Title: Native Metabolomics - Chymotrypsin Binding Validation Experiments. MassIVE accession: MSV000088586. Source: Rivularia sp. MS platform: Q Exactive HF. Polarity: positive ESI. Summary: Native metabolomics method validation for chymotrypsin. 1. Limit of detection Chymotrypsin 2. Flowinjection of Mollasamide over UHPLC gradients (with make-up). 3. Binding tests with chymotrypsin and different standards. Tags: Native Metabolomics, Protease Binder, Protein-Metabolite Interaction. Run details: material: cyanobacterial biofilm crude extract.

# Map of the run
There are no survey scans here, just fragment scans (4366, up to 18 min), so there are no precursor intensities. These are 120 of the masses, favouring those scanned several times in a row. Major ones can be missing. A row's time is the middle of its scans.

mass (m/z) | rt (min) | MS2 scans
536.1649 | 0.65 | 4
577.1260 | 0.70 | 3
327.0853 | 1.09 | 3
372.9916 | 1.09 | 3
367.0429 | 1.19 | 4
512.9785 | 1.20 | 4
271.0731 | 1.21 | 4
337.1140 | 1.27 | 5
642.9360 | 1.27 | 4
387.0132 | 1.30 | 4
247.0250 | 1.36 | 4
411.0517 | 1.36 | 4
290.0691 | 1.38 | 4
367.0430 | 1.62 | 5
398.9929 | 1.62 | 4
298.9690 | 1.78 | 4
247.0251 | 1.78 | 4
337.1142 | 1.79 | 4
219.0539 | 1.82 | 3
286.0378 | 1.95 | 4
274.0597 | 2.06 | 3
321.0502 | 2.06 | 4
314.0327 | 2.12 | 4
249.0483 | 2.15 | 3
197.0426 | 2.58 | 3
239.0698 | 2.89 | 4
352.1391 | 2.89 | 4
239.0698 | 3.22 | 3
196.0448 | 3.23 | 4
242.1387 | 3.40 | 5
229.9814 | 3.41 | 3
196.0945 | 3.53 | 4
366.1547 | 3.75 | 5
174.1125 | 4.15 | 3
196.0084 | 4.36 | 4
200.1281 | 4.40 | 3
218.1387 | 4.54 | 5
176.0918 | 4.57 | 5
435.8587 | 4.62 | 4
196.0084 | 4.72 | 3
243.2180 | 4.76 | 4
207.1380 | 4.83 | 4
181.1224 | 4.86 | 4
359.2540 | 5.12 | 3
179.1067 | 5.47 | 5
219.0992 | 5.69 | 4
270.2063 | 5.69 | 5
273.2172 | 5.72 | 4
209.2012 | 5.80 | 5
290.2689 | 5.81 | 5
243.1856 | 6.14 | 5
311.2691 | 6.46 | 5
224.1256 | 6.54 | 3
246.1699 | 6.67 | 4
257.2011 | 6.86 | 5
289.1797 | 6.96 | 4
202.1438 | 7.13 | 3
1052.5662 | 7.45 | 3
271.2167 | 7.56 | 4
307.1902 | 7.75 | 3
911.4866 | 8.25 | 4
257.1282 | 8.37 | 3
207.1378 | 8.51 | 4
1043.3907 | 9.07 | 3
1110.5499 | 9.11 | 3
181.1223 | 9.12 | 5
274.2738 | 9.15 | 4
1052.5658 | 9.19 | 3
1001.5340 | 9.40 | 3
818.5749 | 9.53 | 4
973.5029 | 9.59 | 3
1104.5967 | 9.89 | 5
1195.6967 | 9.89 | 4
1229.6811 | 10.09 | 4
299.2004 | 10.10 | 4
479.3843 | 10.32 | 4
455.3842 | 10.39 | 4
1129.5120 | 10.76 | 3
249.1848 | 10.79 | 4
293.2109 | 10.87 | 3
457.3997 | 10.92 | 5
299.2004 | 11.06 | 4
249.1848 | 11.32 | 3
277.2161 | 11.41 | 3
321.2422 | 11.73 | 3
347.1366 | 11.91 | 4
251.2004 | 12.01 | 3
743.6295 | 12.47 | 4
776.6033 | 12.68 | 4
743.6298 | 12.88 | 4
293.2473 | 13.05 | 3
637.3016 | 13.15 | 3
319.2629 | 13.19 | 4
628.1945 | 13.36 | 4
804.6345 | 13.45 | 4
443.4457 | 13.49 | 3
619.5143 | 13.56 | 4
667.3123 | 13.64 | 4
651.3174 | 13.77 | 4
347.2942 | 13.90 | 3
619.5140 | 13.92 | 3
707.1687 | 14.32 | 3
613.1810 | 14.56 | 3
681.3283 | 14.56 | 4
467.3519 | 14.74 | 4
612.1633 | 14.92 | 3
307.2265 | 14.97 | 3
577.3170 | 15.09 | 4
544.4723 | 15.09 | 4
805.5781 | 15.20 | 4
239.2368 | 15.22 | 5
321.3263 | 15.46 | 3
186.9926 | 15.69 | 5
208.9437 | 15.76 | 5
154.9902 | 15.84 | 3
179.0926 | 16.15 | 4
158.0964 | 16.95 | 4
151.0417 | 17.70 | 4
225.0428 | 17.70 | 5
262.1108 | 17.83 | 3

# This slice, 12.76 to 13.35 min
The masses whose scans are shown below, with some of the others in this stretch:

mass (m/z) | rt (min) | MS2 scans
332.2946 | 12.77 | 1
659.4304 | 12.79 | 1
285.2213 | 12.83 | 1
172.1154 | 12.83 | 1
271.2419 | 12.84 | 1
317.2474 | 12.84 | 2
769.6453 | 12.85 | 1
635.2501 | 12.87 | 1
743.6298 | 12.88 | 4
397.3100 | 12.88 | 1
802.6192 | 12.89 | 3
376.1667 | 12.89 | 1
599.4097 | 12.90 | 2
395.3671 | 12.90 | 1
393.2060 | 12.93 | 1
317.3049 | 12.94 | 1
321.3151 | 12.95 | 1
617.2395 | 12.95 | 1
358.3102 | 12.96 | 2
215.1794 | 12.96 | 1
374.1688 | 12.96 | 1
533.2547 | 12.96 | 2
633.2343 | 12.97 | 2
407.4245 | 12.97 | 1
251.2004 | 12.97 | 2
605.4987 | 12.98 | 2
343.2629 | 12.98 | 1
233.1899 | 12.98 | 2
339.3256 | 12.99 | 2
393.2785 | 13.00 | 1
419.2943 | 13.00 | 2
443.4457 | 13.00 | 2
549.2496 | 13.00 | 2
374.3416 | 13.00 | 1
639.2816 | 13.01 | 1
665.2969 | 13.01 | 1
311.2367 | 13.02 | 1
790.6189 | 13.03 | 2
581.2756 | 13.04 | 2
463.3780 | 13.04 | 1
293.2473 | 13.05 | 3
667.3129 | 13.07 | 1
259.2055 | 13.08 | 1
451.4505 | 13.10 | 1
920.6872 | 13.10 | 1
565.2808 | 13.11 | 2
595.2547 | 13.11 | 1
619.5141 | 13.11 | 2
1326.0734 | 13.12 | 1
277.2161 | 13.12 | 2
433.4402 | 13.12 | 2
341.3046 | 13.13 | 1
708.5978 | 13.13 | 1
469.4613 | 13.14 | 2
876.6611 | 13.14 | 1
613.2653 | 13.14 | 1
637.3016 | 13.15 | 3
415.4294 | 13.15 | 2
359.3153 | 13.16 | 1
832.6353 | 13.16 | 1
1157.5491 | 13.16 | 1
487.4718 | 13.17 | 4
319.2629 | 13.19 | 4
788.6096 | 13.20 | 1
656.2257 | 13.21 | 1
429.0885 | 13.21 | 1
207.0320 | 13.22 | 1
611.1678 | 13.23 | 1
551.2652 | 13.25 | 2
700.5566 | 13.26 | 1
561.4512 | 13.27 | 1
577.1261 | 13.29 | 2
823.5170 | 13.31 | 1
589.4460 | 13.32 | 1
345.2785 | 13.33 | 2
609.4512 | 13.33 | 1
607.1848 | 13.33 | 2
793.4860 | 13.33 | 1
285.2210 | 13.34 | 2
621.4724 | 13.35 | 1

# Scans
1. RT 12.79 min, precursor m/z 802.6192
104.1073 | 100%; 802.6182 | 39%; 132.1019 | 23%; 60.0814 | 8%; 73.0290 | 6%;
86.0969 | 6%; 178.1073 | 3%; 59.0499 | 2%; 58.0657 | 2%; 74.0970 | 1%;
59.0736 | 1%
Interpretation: C48H84NO8+; most likely C48H83NO8 as [M+H]+. No structure assigned. Confidence 0.92. Likely class: Glycerolipids.
Peak formulas, by exact mass: 802.6182: precursor; 132.1019: C6H14NO2+; 104.1073: C5H14NO+; 86.0969: C5H12N+; 73.0290: C3H5O2+; 60.0814: C3H10N+

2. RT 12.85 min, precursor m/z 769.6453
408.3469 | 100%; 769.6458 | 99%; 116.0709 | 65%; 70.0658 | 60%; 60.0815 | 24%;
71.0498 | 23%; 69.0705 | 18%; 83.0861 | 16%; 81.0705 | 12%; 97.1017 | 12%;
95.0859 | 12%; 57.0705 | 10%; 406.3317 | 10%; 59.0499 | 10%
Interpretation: Low-mass fragments fit 116.0709 C5H10NO2+, 97.1017 C7H13+, 95.0859 C7H11+, 83.0861 C6H11+, 81.0705 C6H9+, 70.0658 C4H8N+, 69.0705 C5H9+. Possible markers: 70.0658 (proline immonium). Formula: undetermined. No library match.

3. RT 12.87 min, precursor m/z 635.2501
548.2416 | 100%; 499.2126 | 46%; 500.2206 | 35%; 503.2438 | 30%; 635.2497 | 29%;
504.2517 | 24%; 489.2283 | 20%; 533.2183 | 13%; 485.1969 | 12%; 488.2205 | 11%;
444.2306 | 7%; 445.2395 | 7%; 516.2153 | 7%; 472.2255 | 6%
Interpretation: Tentative formulas, best first: C35H39O11+, score 0.09. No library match.

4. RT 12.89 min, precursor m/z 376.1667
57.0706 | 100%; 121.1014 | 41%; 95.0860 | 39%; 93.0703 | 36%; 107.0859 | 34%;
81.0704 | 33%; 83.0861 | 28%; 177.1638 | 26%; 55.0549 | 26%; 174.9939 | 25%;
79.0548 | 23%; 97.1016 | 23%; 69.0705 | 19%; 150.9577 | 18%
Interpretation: Low-mass fragments fit 121.1014 C9H13+, 107.0859 C8H11+, 97.1016 C7H13+, 95.0860 C7H11+, 93.0703 C7H9+, 83.0861 C6H11+, 81.0704 C6H9+, 79.0548 C6H7+, 69.0705 C5H9+. Formula: undetermined. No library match.

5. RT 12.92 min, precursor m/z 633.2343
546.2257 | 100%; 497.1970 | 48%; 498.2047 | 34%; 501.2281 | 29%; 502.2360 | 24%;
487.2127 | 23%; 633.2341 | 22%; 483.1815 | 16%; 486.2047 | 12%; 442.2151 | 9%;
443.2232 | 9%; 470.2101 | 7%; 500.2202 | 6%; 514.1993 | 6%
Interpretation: Tentative formulas, best first: C35H37O11+, score 0.13. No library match.

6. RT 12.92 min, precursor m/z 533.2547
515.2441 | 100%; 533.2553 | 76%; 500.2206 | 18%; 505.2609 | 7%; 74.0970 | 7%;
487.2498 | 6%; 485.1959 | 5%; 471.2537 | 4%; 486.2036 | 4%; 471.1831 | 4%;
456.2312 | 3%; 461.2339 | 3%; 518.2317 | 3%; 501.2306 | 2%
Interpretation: C33H33N4O3+; most likely C33H32N4O3 as [M+H]+. No structure assigned. Confidence 0.80. Likely class: Tetrapyrroles and derivatives.
Peak formulas, by exact mass: 533.2553: precursor; 515.2441: C33H31N4O2+ (H2O lost); 505.2609: C32H33N4O2+ (CO lost); 500.2206: C32H28N4O2+•; 487.2498: C32H31N4O+ (CH2O2 lost); 74.0970: C4H12N+

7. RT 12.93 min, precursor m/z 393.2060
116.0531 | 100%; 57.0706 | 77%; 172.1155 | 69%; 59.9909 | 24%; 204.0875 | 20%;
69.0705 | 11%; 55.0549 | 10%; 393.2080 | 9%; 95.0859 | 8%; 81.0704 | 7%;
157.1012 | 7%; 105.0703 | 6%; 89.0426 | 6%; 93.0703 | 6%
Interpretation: C18H37N2OS3+; most likely C18H36N2OS3 as [M+H]+. No structure assigned. Confidence 0.86.
Possible structures for C18H36N2OS3 [M+H]+ (probability): CCCCN(CCCC)C(=O)SSC(=S)N(CCCC)CCCC (in silico) 0.16; CCCCN(CCCC)C(=S)S(=O)C(=S)N(CCCC)CCCC (in silico) 0.03; something else 0.81
Peak formulas, by exact mass: 393.2080: precursor; 204.0875: C9H18NS2+; 172.1155: C9H18NS+; 157.1012: C12H13+; 116.0531: C5H10NS+; 105.0703: C8H9+; 95.0859: C7H11+; 93.0703: C7H9+; 89.0426: C4H9S+; 81.0704: C6H9+; 69.0705: C5H9+; 59.9909: CH2NS+; 57.0706: C4H9+; 55.0549: C4H7+

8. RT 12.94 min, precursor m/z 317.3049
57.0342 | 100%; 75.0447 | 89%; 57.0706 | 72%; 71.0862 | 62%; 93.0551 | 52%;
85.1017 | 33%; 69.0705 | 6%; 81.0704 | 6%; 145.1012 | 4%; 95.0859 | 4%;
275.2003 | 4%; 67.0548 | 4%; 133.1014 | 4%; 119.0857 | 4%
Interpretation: Likely the lipid MG O-16:0 (C19H40O3, [M+H]+). Confidence 0.79.
Peak formulas, by exact mass: 95.0859: C7H11+; 93.0551: C3H9O3+; 85.1017: C6H13+; 81.0704: C6H9+; 75.0447: C3H7O2+; 71.0862: C5H11+; 69.0705: C5H9+; 67.0548: C5H7+; 57.0706: C4H9+; 57.0342: C3H5O+

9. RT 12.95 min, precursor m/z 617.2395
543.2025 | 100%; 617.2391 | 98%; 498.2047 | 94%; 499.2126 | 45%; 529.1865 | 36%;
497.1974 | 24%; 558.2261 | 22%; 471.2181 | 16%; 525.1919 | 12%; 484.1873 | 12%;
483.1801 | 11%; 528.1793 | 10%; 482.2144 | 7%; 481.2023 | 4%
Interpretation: Ion formula probably C36H33N4O6+. Confidence 0.68.
Possible structures for C36H32N4O6 [M+H]+ (probability): C=CC1=C(C)C2=NC1=CC1=NC(=CC3=NC4=C(C5=NC(=C2)C(C)=C5C=CC(=O)OC)C(O)(C(=O)OC)C(=O)C4=C3C)C(CC)=C1C (in silico) 0.07; C=CC1=C(C)c2cc3[nH]c(cc4nc(c5c6[nH]c(cc1n2)c(CC)c6C(=O)C5(O)C(=O)OC)C(C=CC(=O)O)=C4C)c(C)c3C=C (in silico) 0.03; something else 0.90
Peak formulas, by exact mass: 617.2391: precursor; 558.2261: C34H30N4O4+•; 543.2025: C33H27N4O4+ (C3H6O2 lost); 528.1793: C32H24N4O4+•; 525.1919: C33H25N4O3+ (C3H8O3 lost); 484.1873: C28H26N3O5+

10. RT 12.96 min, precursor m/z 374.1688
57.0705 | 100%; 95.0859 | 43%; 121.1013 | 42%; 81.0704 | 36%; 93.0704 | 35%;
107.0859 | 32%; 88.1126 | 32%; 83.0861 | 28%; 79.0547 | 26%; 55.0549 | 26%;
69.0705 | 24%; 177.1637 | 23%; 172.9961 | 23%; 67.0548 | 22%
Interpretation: Low-mass fragments fit 121.1013 C9H13+, 107.0859 C8H11+, 95.0859 C7H11+, 93.0704 C7H9+, 88.1126 C5H14N+, 83.0861 C6H11+, 81.0704 C6H9+, 79.0547 C6H7+, 69.0705 C5H9+, 67.0548 C5H7+. Formula: undetermined. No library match.

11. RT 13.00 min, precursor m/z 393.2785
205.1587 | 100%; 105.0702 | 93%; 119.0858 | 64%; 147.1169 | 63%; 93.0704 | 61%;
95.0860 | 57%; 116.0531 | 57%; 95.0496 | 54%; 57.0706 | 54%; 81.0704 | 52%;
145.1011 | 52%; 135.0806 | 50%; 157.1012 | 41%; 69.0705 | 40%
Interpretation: Ion formula probably C27H37O2+. Confidence 0.81.
Peak formulas, by exact mass: 205.1587: C14H21O+; 157.1012: C12H13+; 147.1169: C11H15+; 145.1011: C11H13+; 135.0806: C9H11O+; 119.0858: C9H11+; 105.0702: C8H9+; 95.0860: C7H11+; 95.0496: C6H7O+; 93.0704: C7H9+; 81.0704: C6H9+; 69.0705: C5H9+; 57.0706: C4H9+

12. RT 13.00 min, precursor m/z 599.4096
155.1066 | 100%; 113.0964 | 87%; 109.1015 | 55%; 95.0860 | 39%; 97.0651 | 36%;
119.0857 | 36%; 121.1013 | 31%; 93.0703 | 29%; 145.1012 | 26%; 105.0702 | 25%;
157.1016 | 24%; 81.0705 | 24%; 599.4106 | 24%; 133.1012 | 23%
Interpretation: Ion formula probably C40H55O4+. Confidence 0.88. Likely class: Prenol lipids. A better scan would help confirm this.
Peak formulas, by exact mass: 599.4106: precursor; 157.1016: C12H13+; 155.1066: C9H15O2+; 145.1012: C11H13+; 133.1012: C10H13+; 121.1013: C9H13+; 119.0857: C9H11+; 113.0964: C7H13O+; 109.1015: C8H13+; 105.0702: C8H9+; 97.0651: C6H9O+; 95.0860: C7H11+; 93.0703: C7H9+; 81.0705: C6H9+

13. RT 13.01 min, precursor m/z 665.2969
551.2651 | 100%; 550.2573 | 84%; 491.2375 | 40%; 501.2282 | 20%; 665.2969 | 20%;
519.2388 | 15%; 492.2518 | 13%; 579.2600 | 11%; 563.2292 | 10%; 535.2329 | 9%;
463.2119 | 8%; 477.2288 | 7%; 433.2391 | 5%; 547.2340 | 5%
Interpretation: Tentative formulas, best first: C38H41N4O7+, score 0.09. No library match.

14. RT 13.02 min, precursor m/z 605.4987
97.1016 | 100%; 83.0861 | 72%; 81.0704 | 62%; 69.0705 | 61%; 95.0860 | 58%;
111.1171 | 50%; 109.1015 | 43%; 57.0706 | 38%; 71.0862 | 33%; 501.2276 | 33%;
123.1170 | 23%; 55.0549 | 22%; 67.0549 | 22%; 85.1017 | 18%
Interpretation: Tentatively CC(O)CCCCCCCCCCCCCCCCCCCCCCCC(O)CCOC1OC(CO)C(O)C(O)C1O or a related isomer (C34H68O8, [M+H]+). Confidence 0.60. Likely class: Fatty Acyls.
Peak formulas, by exact mass: 123.1170: C9H15+; 111.1171: C8H15+; 109.1015: C8H13+; 97.1016: C7H13+; 95.0860: C7H11+; 85.1017: C6H13+; 83.0861: C6H11+; 81.0704: C6H9+; 71.0862: C5H11+; 69.0705: C5H9+; 67.0549: C5H7+; 57.0706: C4H9+; 55.0549: C4H7+

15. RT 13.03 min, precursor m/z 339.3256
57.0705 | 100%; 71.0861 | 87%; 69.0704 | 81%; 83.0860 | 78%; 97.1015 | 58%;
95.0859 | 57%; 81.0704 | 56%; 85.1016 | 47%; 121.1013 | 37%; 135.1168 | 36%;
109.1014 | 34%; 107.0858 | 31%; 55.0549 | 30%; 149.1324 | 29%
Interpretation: C22H43O2+; most likely C22H44O3 as [M+H-H2O]+. No structure assigned. Confidence 0.83. Likely class: Fatty Acyls.
Peak formulas, by exact mass: 149.1324: C11H17+; 135.1168: C10H15+; 121.1013: C9H13+; 109.1014: C8H13+; 107.0858: C8H11+; 97.1015: C7H13+; 95.0859: C7H11+; 85.1016: C6H13+; 83.0860: C6H11+; 81.0704: C6H9+; 71.0861: C5H11+; 69.0704: C5H9+; 57.0705: C4H9+; 55.0549: C4H7+

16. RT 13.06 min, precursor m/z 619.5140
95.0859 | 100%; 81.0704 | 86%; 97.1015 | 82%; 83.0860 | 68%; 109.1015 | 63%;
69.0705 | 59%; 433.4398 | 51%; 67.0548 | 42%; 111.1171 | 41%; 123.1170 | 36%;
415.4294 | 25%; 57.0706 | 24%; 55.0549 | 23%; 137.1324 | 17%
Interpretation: C35H71O8+; most likely C35H70O8 as [M+H]+. No structure assigned. Confidence 0.76.
Peak formulas, by exact mass: 137.1324: C10H17+; 123.1170: C9H15+; 111.1171: C8H15+; 109.1015: C8H13+; 97.1015: C7H13+; 95.0859: C7H11+; 83.0860: C6H11+; 81.0704: C6H9+; 69.0705: C5H9+; 67.0548: C5H7+; 57.0706: C4H9+; 55.0549: C4H7+

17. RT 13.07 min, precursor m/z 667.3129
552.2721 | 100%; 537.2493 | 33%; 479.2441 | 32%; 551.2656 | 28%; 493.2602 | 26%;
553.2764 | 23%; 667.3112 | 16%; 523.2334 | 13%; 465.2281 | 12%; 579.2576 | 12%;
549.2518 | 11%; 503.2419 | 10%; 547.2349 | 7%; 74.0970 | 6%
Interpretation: C38H43N4O7+; most likely C38H42N4O7 as [M+H]+. No structure assigned. Confidence 0.77.
Peak formulas, by exact mass: 667.3112: precursor; 552.2721: C30H38N3O7+; 551.2656: C33H35N4O4+; 549.2518: C33H33N4O4+; 547.2349: C33H31N4O4+; 537.2493: C29H35N3O7+•; 523.2334: C28H33N3O7+•; 465.2281: C28H33O6+; 74.0970: C4H12N+

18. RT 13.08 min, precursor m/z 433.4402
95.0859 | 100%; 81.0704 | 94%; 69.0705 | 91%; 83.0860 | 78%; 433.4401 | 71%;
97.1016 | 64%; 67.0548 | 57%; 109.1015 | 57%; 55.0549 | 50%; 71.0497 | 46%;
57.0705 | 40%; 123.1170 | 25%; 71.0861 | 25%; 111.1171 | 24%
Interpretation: Ion formula probably C30H57O+. Confidence 0.69.
Peak formulas, by exact mass: 433.4401: precursor; 123.1170: C9H15+; 111.1171: C8H15+; 109.1015: C8H13+; 97.1016: C7H13+; 95.0859: C7H11+; 83.0860: C6H11+; 81.0704: C6H9+; 71.0861: C5H11+; 71.0497: C4H7O+; 69.0705: C5H9+; 67.0548: C5H7+; 57.0705: C4H9+; 55.0549: C4H7+

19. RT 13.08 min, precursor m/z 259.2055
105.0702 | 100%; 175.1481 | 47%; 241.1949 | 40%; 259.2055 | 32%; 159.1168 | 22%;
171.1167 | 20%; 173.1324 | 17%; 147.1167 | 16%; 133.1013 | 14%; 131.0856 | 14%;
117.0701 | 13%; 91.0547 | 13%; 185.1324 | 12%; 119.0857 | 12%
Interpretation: Composition C18H27O+; not identified further. Confidence 1.00. Likely class: Fatty Acyls.
Peak formulas, by exact mass: 259.2055: precursor; 241.1949: C18H25+ (H2O lost); 185.1324: C14H17+ (C4H10O lost); 175.1481: C13H19+ (C5H8O lost); 173.1324: C13H17+ (C5H10O lost); 171.1167: C13H15+ (C5H12O lost); 159.1168: C12H15+; 147.1167: C11H15+; 133.1013: C10H13+; 131.0856: C10H11+; 119.0857: C9H11+; 117.0701: C9H9+; 105.0702: C8H9+; 91.0547: C7H7+

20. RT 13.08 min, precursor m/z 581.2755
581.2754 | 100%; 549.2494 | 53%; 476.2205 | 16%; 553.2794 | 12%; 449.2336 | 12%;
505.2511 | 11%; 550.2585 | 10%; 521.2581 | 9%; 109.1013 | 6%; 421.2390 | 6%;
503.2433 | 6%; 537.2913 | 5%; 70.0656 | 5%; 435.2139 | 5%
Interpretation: C34H37N4O5+; most likely C34H36N4O5 as [M+H]+. No structure assigned. Confidence 0.88. Likely class: Tetrapyrroles and derivatives.
Possible structures for C34H36N4O5 [M+H]+ (probability): C=CC1=C(C)c2cc3nc(c4c5[nH]c(cc6[nH]c(cc1n2)C(C)C6CC)c(C)c5C(=O)OC4=O)C(CCC(=O)OC)C3C 0.31; something else 0.69
Peak formulas, by exact mass: 581.2754: precursor; 550.2585: C33H34N4O4+•; 549.2494: C33H33N4O4+ (CH4O lost); 505.2511: C33H33N2O3+ (CH4N2O2 lost); 503.2433: C29H33N3O5+•; 476.2205: C27H30N3O5+; 109.1013: C8H13+; 70.0656: C4H8N+

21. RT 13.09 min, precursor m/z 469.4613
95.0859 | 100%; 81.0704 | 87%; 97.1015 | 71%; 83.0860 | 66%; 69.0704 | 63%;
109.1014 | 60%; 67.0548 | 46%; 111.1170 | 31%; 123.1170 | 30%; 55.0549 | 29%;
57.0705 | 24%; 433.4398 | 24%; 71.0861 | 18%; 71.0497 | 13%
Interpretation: C30H61O3+; most likely C30H60O3 as [M+H]+. No structure assigned. Confidence 0.72.
Peak formulas, by exact mass: 123.1170: C9H15+; 111.1170: C8H15+; 109.1014: C8H13+; 97.1015: C7H13+; 95.0859: C7H11+; 83.0860: C6H11+; 81.0704: C6H9+; 71.0861: C5H11+; 71.0497: C4H7O+; 69.0704: C5H9+; 67.0548: C5H7+; 57.0705: C4H9+; 55.0549: C4H7+

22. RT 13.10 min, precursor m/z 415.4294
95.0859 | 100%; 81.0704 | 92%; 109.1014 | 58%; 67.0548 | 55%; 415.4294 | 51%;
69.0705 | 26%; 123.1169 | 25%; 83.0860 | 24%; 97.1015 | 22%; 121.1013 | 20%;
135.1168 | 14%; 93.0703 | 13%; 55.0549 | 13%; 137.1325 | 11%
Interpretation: Ion formula probably C30H55+. Confidence 0.78.
Peak formulas, by exact mass: 415.4294: precursor; 137.1325: C10H17+; 135.1168: C10H15+; 123.1169: C9H15+; 121.1013: C9H13+; 109.1014: C8H13+; 97.1015: C7H13+; 95.0859: C7H11+; 93.0703: C7H9+; 83.0860: C6H11+; 81.0704: C6H9+; 69.0705: C5H9+; 67.0548: C5H7+; 55.0549: C4H7+

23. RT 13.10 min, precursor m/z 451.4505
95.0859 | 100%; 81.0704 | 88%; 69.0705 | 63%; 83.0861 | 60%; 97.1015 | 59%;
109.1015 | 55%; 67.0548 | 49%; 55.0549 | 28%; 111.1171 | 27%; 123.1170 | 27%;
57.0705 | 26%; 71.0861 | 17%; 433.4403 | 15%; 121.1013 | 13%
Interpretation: Appears at about the same time as scan 21, and together they fit one molecule, C30H60O3, as [M+H]+ there and [M+H-H2O]+ here. So this ion is probably C30H59O2+.
Peak formulas, by exact mass: 433.4403: C30H57O+ (H2O lost); 123.1170: C9H15+; 121.1013: C9H13+; 111.1171: C8H15+; 109.1015: C8H13+; 97.1015: C7H13+; 95.0859: C7H11+; 83.0861: C6H11+; 81.0704: C6H9+; 71.0861: C5H11+; 69.0705: C5H9+; 67.0548: C5H7+; 57.0705: C4H9+; 55.0549: C4H7+

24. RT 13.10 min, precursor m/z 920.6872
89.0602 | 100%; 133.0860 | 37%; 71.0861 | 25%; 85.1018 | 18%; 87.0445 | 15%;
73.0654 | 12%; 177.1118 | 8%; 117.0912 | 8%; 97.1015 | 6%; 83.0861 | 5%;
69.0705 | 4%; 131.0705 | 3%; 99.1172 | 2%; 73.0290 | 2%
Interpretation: Likely CCCCCCCCCCCCCCCCOCCOCCOCCOCCOCCOCCOCCOCCOCCOCCOCCOCCOCCOCCOCCO or a close isomer (C46H94O16, [M+NH4]+). Confidence 0.74. Likely class: Organooxygen compounds.
Peak formulas, by exact mass: 177.1118: C8H17O4+; 133.0860: C6H13O3+; 117.0912: C6H13O2+; 97.1015: C7H13+; 89.0602: C4H9O2+; 87.0445: C4H7O2+; 85.1018: C6H13+; 83.0861: C6H11+; 73.0654: C4H9O+; 71.0861: C5H11+; 69.0705: C5H9+

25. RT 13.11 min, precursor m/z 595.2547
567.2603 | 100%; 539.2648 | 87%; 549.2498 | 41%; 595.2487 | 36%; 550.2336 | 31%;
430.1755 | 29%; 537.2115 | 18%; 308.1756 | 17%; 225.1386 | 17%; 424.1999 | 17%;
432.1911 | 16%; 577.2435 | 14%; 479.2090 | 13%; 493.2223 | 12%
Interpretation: Precursor ion composition C27H32FN10O5+; no structure assigned.
Peak formulas, by exact mass: 595.2487: precursor; 577.2435: C27H30FN10O4+ (H2O lost); 567.2603: C26H32FN10O4+ (CO lost); 550.2336: C26H29FN9O4+ (CH3NO lost); 549.2498: C26H30FN10O3+ (CH2O2 lost); 539.2648: C25H32FN10O3+ (C2O2 lost); 537.2115: C24H26FN10O4+ (C3H6O lost); 225.1386: C15H17N2+

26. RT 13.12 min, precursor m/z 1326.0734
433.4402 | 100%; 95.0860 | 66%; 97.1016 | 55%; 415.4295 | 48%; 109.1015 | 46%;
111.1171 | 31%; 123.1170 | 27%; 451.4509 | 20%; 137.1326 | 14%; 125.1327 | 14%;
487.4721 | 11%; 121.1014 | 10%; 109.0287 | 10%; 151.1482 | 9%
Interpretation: Low-mass fragments fit 151.1482 C11H19+, 137.1326 C10H17+, 125.1327 C9H17+, 123.1170 C9H15+, 121.1014 C9H13+, 111.1171 C8H15+, 109.1015 C8H13+, 109.0287 C6H5O2+, 97.1016 C7H13+, 95.0860 C7H11+. Formula: undetermined. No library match.

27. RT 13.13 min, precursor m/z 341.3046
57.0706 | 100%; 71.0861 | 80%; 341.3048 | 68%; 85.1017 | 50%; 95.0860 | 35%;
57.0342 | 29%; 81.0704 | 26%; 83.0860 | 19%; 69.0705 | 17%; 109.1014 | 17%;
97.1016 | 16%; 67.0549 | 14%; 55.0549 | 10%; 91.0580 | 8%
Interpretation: Composition C21H41O3+; not identified further. Confidence 1.00. Likely class: Glycerolipids.
Peak formulas, by exact mass: 341.3048: precursor; 109.1014: C8H13+; 97.1016: C7H13+; 95.0860: C7H11+; 85.1017: C6H13+; 83.0860: C6H11+; 81.0704: C6H9+; 71.0861: C5H11+; 69.0705: C5H9+; 67.0549: C5H7+; 57.0706: C4H9+; 57.0342: C3H5O+; 55.0549: C4H7+

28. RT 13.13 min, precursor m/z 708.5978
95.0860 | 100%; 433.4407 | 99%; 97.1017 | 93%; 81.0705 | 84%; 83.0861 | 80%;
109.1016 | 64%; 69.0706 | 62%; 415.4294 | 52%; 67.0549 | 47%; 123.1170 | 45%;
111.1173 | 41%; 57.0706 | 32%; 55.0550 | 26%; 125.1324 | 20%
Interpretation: Low-mass fragments fit 125.1324 C9H17+, 123.1170 C9H15+, 111.1173 C8H15+, 109.1016 C8H13+, 97.1017 C7H13+, 95.0860 C7H11+, 83.0861 C6H11+, 81.0705 C6H9+. Tentative formulas, best first: C39H82NO9+, score 0.37. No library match.

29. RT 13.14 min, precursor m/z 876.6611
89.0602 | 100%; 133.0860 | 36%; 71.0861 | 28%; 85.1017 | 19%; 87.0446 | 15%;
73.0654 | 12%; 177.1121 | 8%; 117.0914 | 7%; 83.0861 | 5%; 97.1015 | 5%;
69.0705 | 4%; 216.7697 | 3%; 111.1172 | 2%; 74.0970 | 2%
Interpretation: Tentatively CCCCCCCCCCCCCCCCOCCOCCOCCOCCOCCOCCOCCOCCOCCOCCOCCOCCOCCOCCO or a related isomer (C44H90O15, [M+NH4]+). Confidence 0.61. Likely class: Organooxygen compounds.
Peak formulas, by exact mass: 177.1121: C8H17O4+; 133.0860: C6H13O3+; 117.0914: C6H13O2+; 97.1015: C7H13+; 89.0602: C4H9O2+; 87.0446: C4H7O2+; 85.1017: C6H13+; 83.0861: C6H11+; 73.0654: C4H9O+; 71.0861: C5H11+

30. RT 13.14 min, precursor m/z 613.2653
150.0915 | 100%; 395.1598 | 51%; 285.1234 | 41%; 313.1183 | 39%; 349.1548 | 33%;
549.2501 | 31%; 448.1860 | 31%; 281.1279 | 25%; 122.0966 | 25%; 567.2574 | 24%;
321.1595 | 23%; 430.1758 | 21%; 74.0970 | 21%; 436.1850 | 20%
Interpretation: Ion formula probably C34H37N4O7+. Confidence 0.53.
Peak formulas, by exact mass: 549.2501: C33H33N4O4+ (CH2O2 + H2O lost); 430.1758: C22H26N2O7+•; 349.1548: C21H21N2O3+; 313.1183: C17H17N2O4+; 285.1234: C16H17N2O3+; 150.0915: C9H12NO+; 122.0966: C8H12N+; 74.0970: C4H12N+

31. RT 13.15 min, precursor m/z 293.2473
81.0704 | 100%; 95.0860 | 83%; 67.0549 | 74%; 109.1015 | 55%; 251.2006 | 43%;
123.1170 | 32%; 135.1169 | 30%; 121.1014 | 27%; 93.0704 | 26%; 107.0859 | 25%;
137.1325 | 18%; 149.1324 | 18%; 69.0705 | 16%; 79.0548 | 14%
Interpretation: Tentatively the lipid FA 18:3 methyl ester (C19H32O2, [M+H]+). Confidence 0.57.
Peak formulas, by exact mass: 251.2006: C16H27O2+ (C3H6 lost); 149.1324: C11H17+; 137.1325: C10H17+; 135.1169: C10H15+; 123.1170: C9H15+; 121.1014: C9H13+; 109.1015: C8H13+; 107.0859: C8H11+; 95.0860: C7H11+; 93.0704: C7H9+; 81.0704: C6H9+; 79.0548: C6H7+; 69.0705: C5H9+; 67.0549: C5H7+

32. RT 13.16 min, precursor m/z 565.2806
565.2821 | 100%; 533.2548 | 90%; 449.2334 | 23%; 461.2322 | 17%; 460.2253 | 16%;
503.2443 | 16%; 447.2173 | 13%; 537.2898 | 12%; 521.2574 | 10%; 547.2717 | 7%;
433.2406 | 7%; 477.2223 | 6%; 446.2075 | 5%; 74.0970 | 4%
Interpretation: C34H37N4O4+; most likely C34H36N4O4 as [M+H]+. No structure assigned. Confidence 0.81. Likely class: Tetrapyrroles and derivatives.
Possible structures for C34H36N4O4 [M+H]+ (probability): C=Cc1c(C)c2cc3nc(c4c5nc(cc6[nH]c(cc1[nH]2)c(C)c6CC)C(C)=C5COC4=O)C(CCC(=O)OC)C3C 0.16; C=Cc1c2[nH]c(c1C)C=C1NC(=C3c4[nH]c(c(C)c4C(=O)C3C(=O)OC)C=c3[nH]c(c(C=O)c3CC)=C2)C(CC)C1C 0.06; C=Cc1c2[nH]c(c1C)C=C1NC(=C3c4[nH]c(c(C)c4C(=O)C3C=O)C=c3[nH]c(c(C)c3CC)=C2)C(CCC(=O)O)C1C 0.06; something else 0.72
Peak formulas, by exact mass: 565.2821: precursor; 547.2717: C34H35N4O3+ (H2O lost); 533.2548: C33H33N4O3+ (CH4O lost); 503.2443: C32H31N4O2+ (C2H6O2 lost); 461.2322: C27H31N3O4+•; 460.2253: C27H30N3O4+; 449.2334: C29H29N4O+; 447.2173: C26H29N3O4+•; 446.2075: C26H28N3O4+; 433.2406: C29H29N4+; 74.0970: C4H12N+

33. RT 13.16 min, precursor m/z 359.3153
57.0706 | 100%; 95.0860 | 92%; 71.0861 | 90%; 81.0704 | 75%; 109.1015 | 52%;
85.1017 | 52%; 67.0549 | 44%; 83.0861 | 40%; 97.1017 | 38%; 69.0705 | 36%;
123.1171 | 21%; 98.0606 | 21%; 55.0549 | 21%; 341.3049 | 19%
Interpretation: [M+H]+ of MG 18:0, C21H42O4; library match, given at the level the spectrum supports. Compound class: monoacylglycerol.
Peak formulas, by exact mass: 341.3049: C21H41O3+ (H2O lost); 123.1171: C9H15+; 109.1015: C8H13+; 97.1017: C7H13+; 95.0860: C7H11+; 85.1017: C6H13+; 83.0861: C6H11+; 81.0704: C6H9+; 71.0861: C5H11+; 69.0705: C5H9+; 67.0549: C5H7+; 57.0706: C4H9+; 55.0549: C4H7+

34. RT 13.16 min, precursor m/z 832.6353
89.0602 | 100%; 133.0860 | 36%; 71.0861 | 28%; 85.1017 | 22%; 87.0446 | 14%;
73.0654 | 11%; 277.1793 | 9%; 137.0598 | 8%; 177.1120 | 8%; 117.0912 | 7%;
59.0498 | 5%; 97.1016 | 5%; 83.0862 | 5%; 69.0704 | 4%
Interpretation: Tentatively CCCCCCCCCCCCCCCCOCCOCCOCCOCCOCCOCCOCCOCCOCCOCCOCCOCCOCCO or a related isomer (C42H86O14, [M+NH4]+). Confidence 0.56. Likely class: Organooxygen compounds.
Peak formulas, by exact mass: 177.1120: C8H17O4+; 137.0598: C8H9O2+; 133.0860: C6H13O3+; 117.0912: C6H13O2+; 97.1016: C7H13+; 89.0602: C4H9O2+; 87.0446: C4H7O2+; 85.1017: C6H13+; 83.0862: C6H11+; 73.0654: C4H9O+; 71.0861: C5H11+; 69.0704: C5H9+; 59.0498: C3H7O+

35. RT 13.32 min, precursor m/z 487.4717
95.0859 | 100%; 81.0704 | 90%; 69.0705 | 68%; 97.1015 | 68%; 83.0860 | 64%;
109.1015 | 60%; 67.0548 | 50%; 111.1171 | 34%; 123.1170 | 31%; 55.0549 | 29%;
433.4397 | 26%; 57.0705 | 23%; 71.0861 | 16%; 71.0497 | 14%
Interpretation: Tentatively triacontane-1,3,27,29-tetrol, CC(O)CC(O)CCCCCCCCCCCCCCCCCCCCCCCC(O)CCO or a related isomer (C30H62O4, [M+H]+). Confidence 0.50. Likely class: Fatty Acyls.
Possible structures for C30H62O4 [M+H]+ (probability): triacontane-1,3,27,29-tetrol, CC(O)CC(O)CCCCCCCCCCCCCCCCCCCCCCCC(O)CCO 0.26; something else 0.74
Peak formulas, by exact mass: 123.1170: C9H15+; 111.1171: C8H15+; 109.1015: C8H13+; 97.1015: C7H13+; 95.0859: C7H11+; 83.0860: C6H11+; 81.0704: C6H9+; 71.0861: C5H11+; 71.0497: C4H7O+; 69.0705: C5H9+; 67.0548: C5H7+; 57.0705: C4H9+; 55.0549: C4H7+

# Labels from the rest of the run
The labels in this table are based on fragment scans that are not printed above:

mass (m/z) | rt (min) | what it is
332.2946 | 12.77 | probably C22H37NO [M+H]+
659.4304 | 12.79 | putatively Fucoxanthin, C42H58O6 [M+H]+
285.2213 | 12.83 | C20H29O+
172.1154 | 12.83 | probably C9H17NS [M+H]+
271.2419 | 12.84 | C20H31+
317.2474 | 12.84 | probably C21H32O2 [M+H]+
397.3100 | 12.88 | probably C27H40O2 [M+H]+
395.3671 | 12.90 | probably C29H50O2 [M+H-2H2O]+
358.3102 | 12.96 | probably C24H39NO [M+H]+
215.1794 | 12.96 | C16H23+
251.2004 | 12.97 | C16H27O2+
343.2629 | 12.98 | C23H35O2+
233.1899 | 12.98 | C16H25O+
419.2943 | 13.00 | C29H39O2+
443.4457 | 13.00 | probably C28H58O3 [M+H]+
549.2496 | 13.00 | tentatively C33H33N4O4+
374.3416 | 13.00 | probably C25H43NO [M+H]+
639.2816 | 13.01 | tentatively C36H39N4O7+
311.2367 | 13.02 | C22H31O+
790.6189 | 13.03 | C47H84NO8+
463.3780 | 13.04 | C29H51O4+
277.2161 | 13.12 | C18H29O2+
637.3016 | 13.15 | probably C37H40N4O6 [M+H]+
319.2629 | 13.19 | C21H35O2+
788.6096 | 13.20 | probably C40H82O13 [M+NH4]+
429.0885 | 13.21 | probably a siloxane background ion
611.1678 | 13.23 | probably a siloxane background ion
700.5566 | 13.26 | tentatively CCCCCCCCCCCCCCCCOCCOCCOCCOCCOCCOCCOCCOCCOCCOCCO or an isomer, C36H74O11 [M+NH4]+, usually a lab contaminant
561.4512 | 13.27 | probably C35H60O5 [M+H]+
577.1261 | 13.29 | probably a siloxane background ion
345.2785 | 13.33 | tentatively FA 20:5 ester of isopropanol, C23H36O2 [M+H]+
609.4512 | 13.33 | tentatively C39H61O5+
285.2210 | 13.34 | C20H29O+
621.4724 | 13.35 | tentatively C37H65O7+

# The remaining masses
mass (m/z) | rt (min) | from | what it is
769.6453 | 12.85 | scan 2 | unknown
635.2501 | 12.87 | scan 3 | unknown
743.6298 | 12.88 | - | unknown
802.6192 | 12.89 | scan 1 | probably C48H83NO8 [M+H]+
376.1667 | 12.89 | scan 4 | unknown
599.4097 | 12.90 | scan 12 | tentatively C40H55O4+
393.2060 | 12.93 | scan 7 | probably C18H36N2OS3 [M+H]+
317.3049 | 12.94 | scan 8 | likely MG O-16:0, C19H40O3 [M+H]+
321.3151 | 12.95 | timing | probably [M+H-2H2O]+ of the molecule that gives 339.3256 (C22H44O3)
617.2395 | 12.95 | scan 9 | tentatively C36H33N4O6+
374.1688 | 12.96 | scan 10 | unknown
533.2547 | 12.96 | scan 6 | probably C33H32N4O3 [M+H]+
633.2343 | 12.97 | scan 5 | unknown
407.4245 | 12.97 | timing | probably [M+H-2H2O]+ of the molecule that gives 443.4457 (C28H58O3)
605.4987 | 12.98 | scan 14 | tentatively CC(O)CCCCCCCCCCCCCCCCCCCCCCCC(O)CCOC1OC(CO)C(O)C(O)C1O or an isomer, C34H68O8 [M+H]+
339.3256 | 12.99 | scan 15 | probably C22H44O3 [M+H-H2O]+
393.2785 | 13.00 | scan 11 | tentatively C27H37O2+
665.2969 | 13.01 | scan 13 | unknown
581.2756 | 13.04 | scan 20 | probably C34H36N4O5 [M+H]+
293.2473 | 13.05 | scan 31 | tentatively FA 18:3 methyl ester, C19H32O2 [M+H]+
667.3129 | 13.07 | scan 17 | probably C38H42N4O7 [M+H]+
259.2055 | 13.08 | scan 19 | C18H27O+
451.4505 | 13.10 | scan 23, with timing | probably [M+H-H2O]+ of the molecule that gives 469.4613 (C30H60O3)
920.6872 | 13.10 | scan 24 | likely CCCCCCCCCCCCCCCCOCCOCCOCCOCCOCCOCCOCCOCCOCCOCCOCCOCCOCCOCCOCCO or an isomer, C46H94O16 [M+NH4]+, usually a lab contaminant
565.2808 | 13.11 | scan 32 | probably C34H36N4O4 [M+H]+
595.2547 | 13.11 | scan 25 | C27H32FN10O5+
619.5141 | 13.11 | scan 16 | probably C35H70O8 [M+H]+
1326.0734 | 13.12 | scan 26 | unknown
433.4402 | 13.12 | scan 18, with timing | probably [M+H-2H2O]+ of the molecule that gives 469.4613 (C30H60O3)
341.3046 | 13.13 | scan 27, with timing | probably [M+H-H2O]+ of the molecule that gives 359.3153 (putatively MG 18:0)
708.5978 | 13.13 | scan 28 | unknown
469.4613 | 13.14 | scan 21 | probably C30H60O3 [M+H]+
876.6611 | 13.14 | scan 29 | tentatively CCCCCCCCCCCCCCCCOCCOCCOCCOCCOCCOCCOCCOCCOCCOCCOCCOCCOCCOCCO or an isomer, C44H90O15 [M+NH4]+, usually a lab contaminant
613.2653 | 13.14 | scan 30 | tentatively C34H37N4O7+
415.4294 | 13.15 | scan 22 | tentatively C30H55+
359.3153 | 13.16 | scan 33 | putatively MG 18:0, C21H42O4 [M+H]+
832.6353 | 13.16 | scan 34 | tentatively CCCCCCCCCCCCCCCCOCCOCCOCCOCCOCCOCCOCCOCCOCCOCCOCCOCCOCCO or an isomer, C42H86O14 [M+NH4]+, usually a lab contaminant
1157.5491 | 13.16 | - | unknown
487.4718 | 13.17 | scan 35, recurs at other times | tentatively triacontane-1,3,27,29-tetrol or an isomer, C30H62O4 [M+H]+ (perhaps background, or a peak's tail)
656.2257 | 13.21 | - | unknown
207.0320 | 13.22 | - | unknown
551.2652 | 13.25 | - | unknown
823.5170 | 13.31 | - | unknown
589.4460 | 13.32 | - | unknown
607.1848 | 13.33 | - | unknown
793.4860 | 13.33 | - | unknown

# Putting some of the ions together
- At 12.99 min, 2 masses probably come from one molecule, C22H44O3: 339.3256 [M+H-H2O]+ and 321.3151 [M+H-2H2O]+.
- At 13.00 min, 2 masses probably come from one molecule, C28H58O3: 443.4457 [M+H]+ and 407.4245 [M+H-2H2O]+.
- At 13.14 min, 3 masses probably come from one molecule, C30H60O3: 469.4613 [M+H]+, 451.4505 [M+H-H2O]+ and 433.4402 [M+H-2H2O]+.
- At 13.16 min, 2 masses probably come from one molecule, putatively MG 18:0 (C21H42O4): 359.3153 [M+H]+ and 341.3046 [M+H-H2O]+.